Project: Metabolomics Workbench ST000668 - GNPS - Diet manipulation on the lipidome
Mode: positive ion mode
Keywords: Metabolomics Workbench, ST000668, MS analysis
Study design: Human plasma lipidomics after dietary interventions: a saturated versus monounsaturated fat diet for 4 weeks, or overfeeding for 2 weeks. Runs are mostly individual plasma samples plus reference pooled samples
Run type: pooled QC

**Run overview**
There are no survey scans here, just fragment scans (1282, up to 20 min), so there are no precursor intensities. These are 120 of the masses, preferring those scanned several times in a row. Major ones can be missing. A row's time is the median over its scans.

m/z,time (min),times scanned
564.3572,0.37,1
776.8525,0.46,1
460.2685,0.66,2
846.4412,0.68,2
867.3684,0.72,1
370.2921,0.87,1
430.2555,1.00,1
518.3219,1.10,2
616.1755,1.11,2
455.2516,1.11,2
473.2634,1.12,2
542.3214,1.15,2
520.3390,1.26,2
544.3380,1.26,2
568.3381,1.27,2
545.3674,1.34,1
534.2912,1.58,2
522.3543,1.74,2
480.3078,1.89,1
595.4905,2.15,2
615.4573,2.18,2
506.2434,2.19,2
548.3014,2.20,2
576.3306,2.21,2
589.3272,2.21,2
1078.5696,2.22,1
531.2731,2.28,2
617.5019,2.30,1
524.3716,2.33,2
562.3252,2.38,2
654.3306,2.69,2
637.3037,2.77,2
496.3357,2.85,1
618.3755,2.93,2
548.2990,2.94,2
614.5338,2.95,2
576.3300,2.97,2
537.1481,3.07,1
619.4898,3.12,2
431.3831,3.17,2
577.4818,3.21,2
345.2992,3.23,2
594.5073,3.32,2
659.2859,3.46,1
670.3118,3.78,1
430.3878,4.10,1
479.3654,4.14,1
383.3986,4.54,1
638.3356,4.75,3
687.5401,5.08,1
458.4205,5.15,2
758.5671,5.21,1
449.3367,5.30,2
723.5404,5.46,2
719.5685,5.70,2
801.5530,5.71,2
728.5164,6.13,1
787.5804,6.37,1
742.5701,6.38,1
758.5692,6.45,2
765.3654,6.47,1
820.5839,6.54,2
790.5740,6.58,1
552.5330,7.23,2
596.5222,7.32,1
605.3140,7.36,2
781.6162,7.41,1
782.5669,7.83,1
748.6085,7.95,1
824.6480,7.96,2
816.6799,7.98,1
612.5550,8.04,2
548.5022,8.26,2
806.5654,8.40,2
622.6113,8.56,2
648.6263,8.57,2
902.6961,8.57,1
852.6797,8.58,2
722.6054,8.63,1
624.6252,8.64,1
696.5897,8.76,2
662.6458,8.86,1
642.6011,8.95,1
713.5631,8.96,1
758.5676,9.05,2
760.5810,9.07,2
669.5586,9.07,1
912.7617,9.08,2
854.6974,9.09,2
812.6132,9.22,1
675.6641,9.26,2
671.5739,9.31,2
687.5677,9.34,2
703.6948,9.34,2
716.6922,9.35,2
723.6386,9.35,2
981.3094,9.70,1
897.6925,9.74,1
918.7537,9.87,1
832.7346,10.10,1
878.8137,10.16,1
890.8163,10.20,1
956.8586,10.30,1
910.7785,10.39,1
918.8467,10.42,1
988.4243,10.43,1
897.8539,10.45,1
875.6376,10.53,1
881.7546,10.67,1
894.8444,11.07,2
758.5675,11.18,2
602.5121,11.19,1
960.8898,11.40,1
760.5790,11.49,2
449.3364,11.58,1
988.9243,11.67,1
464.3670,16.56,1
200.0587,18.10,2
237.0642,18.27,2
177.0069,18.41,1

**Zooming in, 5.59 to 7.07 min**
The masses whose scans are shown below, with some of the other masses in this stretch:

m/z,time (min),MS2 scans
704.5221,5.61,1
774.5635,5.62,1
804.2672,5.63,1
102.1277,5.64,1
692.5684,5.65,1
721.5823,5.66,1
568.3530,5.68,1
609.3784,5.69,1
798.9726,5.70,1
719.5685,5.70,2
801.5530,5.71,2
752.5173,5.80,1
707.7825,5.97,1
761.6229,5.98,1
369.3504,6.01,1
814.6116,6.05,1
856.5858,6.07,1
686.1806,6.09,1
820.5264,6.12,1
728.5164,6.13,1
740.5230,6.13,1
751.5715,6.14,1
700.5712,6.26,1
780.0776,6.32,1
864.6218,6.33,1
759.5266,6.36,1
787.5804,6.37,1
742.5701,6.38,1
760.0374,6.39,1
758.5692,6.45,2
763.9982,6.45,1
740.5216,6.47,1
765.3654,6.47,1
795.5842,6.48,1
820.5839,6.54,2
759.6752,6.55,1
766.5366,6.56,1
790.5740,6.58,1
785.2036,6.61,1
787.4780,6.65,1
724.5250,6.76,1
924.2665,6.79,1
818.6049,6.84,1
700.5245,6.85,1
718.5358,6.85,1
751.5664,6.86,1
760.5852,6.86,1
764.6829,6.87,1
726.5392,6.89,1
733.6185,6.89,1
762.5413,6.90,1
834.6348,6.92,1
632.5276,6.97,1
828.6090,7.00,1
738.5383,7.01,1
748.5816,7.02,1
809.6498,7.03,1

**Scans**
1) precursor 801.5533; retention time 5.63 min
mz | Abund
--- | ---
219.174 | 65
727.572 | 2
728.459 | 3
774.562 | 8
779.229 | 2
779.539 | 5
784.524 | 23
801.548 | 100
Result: Tentatively Irganox 3114, CC(C)(C)c1cc(Cn2c(=O)n(Cc3cc(C(C)(C)C)c(O)c(C(C)(C)C)c3)c(=O)n(Cc3cc(C(C)(C)C)c(O)c(C(C)(C)C)c3)c2=O)cc(C(C)(C)C)c1O (C48H69N3O6, [M+NH4]+). Confidence 0.64.
Assigned peaks: 219.174: C15H23O+; 728.459: C44H62N3O6+ loss of C4H11N; 784.524: C48H70N3O6+ loss of NH3; 801.548: C48H73N4O6+ precursor
Possible structures for C48H69N3O6 [M+NH4]+ (probability): Irganox 3114, CC(C)(C)c1cc(Cn2c(=O)n(Cc3cc(C(C)(C)C)c(O)c(C(C)(C)C)c3)c(=O)n(Cc3cc(C(C)(C)C)c(O)c(C(C)(C)C)c3)c2=O)cc(C(C)(C)C)c1O 0.64; none of these 0.36

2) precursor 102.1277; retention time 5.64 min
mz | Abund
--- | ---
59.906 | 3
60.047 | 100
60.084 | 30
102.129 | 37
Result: Best ion formula, uncertain: C6H16N+. May be an in-source fragment. Some main peaks are unassigned, so the spectrum may be mixed.

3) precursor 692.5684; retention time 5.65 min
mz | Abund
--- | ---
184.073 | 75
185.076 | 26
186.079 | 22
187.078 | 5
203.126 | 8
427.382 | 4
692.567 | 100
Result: Ranked ion formulas (unconfirmed): C37H79N3O6P+ 0.22.

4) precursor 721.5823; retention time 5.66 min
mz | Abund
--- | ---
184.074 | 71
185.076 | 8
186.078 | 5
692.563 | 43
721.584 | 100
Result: Likely formula C39H81N2O7P ([M+H]+, ion C39H82N2O7P+). Confidence 0.71.
Assigned peaks: 184.074: C5H15NO4P+; 721.584: C39H82N2O7P+ precursor

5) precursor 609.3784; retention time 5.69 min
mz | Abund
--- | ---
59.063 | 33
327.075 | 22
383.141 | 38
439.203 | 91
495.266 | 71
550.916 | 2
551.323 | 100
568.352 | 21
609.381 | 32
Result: Best ion formula, uncertain: C36H54N2O4P+. Another ion of the same compound would help confirm this. Confidence 0.71.
Assigned peaks: 383.141: C22H24O4P+; 439.203: C26H32O4P+ loss of C10H22N2; 495.266: C30H40O4P+ loss of C6H14N2; 568.352: C34H51NO4P+ loss of C2H3N; 609.381: C36H54N2O4P+ precursor

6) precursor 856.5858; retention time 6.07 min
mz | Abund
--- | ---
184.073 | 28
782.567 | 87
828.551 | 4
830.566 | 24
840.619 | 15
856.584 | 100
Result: Best ion formula, uncertain: C50H83NO8P+. A better scan would help confirm this.

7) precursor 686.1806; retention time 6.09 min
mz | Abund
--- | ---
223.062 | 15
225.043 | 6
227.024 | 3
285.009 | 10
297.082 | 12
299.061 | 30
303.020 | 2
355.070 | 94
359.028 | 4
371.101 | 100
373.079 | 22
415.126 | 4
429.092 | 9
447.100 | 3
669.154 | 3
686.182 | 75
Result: Likely siloxane background ion. Confidence 0.95.

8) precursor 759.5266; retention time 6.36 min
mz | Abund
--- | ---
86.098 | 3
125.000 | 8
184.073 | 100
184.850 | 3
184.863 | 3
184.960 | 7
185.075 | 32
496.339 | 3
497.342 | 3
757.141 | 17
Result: Ranked ion formulas (unconfirmed): C40H76N2O9P+ 0.09.

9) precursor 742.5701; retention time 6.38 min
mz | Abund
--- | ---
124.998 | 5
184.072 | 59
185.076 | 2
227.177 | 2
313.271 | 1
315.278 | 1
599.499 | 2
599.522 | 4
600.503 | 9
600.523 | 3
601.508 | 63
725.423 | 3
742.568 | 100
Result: Best ion formula, uncertain: C40H82NNaO7P+. Another ion of the same compound would help confirm this. Confidence 0.78.

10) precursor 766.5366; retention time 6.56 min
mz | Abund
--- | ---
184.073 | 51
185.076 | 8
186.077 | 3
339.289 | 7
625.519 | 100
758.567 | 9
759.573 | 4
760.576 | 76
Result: Composition C43H77NO8P+; not identified further. Confidence 1.00.
Assigned peaks: 184.073: C5H15NO4P+; 339.289: C21H39O3+; 625.519: C41H69O4+ loss of C2H8NO4P

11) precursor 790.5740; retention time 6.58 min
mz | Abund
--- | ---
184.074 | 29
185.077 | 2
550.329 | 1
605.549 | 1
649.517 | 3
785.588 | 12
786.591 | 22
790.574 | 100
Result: [M+H]+ of PC O-38:7, C46H80NO7P (rule-based lipid annotation).
Assigned peaks: 184.074: C5H15NO4P+; 790.574: C46H81NO7P+ precursor

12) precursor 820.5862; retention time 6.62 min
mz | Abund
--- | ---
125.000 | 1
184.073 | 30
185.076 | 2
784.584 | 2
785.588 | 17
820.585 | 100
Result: Best ion formula, uncertain: C47H83NO8P+. A better scan would help confirm this. Confidence 0.87.
Assigned peaks: 184.073: C5H15NO4P+; 820.585: C47H83NO8P+ precursor

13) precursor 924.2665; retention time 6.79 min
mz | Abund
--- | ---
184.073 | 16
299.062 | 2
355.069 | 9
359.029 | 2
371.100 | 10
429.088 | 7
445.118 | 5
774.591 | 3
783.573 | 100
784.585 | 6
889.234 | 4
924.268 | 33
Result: Likely siloxane background ion. A better scan would help confirm this. Confidence 0.93.

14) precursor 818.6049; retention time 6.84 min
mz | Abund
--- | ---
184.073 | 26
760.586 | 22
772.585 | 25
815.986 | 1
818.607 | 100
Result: Best ion formula, uncertain: C48H85NO7P+. A better scan would help confirm this.

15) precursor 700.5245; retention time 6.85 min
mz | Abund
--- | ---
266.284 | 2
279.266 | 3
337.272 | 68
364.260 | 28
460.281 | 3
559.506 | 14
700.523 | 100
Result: Composition C39H75NO7P+; not identified further. Confidence 1.00.
Assigned peaks: 279.266: C19H35O+; 337.272: C21H37O3+; 364.260: C18H39NO4P+; 460.281: C23H43NO6P+; 559.506: C37H67O3+ loss of C2H8NO4P; 700.523: C39H75NO7P+ precursor

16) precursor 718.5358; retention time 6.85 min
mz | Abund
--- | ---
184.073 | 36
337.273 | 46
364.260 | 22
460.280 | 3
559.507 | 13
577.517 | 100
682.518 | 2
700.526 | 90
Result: Composition C39H77NO8P+; not identified further. Confidence 0.99.
Assigned peaks: 184.073: C5H15NO4P+; 337.273: C21H37O3+; 364.260: C18H39NO4P+; 559.507: C37H67O3+; 577.517: C37H69O4+ loss of C2H8NO4P; 700.526: C39H75NO7P+ loss of H2O

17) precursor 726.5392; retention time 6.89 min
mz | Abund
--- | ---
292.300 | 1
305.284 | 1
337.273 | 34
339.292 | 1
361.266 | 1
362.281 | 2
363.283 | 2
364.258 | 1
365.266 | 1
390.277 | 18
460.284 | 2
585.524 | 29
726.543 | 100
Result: Lipid PE O-36:4 (C41H76NO7P, [M+H]+); chains and positions are not fixed. Confidence 0.99.
Assigned peaks: 337.273: C21H37O3+; 362.281: C19H41NO3P+; 460.284: C23H43NO6P+; 585.524: C39H69O3+ loss of C2H8NO4P; 726.543: C41H77NO7P+ precursor

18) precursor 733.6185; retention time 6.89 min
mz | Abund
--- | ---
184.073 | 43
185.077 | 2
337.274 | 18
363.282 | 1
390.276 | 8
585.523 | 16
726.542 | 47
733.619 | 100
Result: Lipid: SM 36:0;O2 (C41H85N2O6P, [M+H]+).
Assigned peaks: 184.073: C5H15NO4P+; 733.619: C41H86N2O6P+ precursor

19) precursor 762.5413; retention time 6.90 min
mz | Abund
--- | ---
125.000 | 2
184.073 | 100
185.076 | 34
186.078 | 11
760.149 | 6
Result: Lipid: PC O-36:7 (C44H76NO7P, [M+H]+).
Assigned peaks: 184.073: C5H15NO4P+

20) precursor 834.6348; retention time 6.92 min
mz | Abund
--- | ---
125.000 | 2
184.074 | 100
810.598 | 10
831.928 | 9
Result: Formula only (level 4): ion C49H89NO7P+; adduct uncertain.
Assigned peaks: 184.074: C5H15NO4P+

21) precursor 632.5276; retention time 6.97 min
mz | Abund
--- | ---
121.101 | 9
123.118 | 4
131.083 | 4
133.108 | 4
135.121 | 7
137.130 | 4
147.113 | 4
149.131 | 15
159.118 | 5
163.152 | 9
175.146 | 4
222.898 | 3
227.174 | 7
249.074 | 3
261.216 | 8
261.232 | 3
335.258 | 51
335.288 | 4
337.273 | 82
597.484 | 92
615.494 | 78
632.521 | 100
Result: Likely formula C39H66O5 ([M+NH4]+, ion C39H70NO5+). Confidence 0.98. Class: Glycerolipids.
Assigned peaks: 121.101: C9H13+; 149.131: C11H17+; 335.258: C21H35O3+; 337.273: C21H37O3+; 597.484: C39H65O4+ loss of H2O + NH3; 615.494: C39H67O5+ loss of NH3; 632.521: C39H70NO5+ precursor

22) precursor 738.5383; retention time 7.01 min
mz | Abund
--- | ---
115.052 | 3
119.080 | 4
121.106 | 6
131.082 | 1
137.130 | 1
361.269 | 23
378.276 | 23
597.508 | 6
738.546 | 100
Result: Composition C42H77NO7P+; not identified further.

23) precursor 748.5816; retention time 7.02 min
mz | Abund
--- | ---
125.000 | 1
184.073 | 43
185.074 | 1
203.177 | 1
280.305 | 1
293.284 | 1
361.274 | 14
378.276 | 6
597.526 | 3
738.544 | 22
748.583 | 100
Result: PC 33:0, C41H82NO8P, [M+H]+; phosphatidylcholine by its class-specific fragments.
Assigned peaks: 184.073: C5H15NO4P+; 361.274: C23H37O3+; 597.526: C40H69O3+; 748.583: C41H83NO8P+ precursor

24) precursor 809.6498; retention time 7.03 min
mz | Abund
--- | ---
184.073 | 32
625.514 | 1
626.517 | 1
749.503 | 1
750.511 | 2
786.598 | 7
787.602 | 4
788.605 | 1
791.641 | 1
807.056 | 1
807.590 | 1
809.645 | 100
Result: Tentatively the lipid SM 42:4;O2 (C47H89N2O6P, [M+H]+). A better scan would help confirm this. Confidence 0.66.
Assigned peaks: 184.073: C5H15NO4P+; 809.645: C47H90N2O6P+ precursor

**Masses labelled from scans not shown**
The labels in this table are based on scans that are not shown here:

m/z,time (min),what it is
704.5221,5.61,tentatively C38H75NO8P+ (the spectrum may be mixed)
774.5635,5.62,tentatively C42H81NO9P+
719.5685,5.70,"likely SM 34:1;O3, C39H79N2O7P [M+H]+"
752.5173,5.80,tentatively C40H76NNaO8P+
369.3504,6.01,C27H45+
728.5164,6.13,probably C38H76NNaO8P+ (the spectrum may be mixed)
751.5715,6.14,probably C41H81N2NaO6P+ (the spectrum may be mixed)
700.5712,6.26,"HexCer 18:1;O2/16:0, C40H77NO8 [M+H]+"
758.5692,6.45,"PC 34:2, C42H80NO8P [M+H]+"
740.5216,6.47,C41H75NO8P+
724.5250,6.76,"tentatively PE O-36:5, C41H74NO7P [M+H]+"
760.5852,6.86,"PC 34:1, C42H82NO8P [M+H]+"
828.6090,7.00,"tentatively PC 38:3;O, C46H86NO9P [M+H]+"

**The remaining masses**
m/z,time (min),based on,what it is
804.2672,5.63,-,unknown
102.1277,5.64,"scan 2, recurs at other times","tentatively C6H16N+ (the spectrum may be mixed) (perhaps background, or a peak's tail)"
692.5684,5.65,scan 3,unknown
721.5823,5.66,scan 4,probably C39H81N2O7P [M+H]+
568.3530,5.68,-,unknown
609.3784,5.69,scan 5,tentatively C36H54N2O4P+
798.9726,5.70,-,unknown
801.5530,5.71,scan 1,"tentatively Irganox 3114, C48H69N3O6 [M+NH4]+, usually a lab contaminant"
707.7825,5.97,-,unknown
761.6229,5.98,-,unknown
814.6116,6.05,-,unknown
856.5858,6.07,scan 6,tentatively C50H83NO8P+
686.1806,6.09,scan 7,probably a siloxane background ion
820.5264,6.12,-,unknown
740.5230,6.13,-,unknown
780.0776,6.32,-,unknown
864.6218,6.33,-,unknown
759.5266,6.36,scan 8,unknown
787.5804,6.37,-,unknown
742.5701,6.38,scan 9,tentatively C40H82NNaO7P+
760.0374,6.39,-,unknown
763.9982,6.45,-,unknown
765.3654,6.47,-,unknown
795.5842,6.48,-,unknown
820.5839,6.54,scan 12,tentatively C47H83NO8P+
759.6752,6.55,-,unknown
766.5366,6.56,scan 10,C43H77NO8P+
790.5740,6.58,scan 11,"PC O-38:7, C46H80NO7P [M+H]+"
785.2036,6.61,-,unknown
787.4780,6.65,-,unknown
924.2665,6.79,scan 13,probably a siloxane background ion
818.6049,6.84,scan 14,tentatively C48H85NO7P+
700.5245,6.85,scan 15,C39H75NO7P+
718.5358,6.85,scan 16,C39H77NO8P+
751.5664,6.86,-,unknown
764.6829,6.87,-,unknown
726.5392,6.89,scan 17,"PE O-36:4, C41H76NO7P [M+H]+"
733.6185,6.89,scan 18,"SM 36:0;O2, C41H85N2O6P [M+H]+"
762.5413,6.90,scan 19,"PC O-36:7, C44H76NO7P [M+H]+"
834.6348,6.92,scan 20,C49H89NO7P+
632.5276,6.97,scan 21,probably C39H66O5 [M+NH4]+
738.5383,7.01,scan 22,probably C42H77NO7P+
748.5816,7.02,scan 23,"PC 33:0, C41H82NO8P [M+H]+"
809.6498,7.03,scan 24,"tentatively SM 42:4;O2, C47H89N2O6P [M+H]+"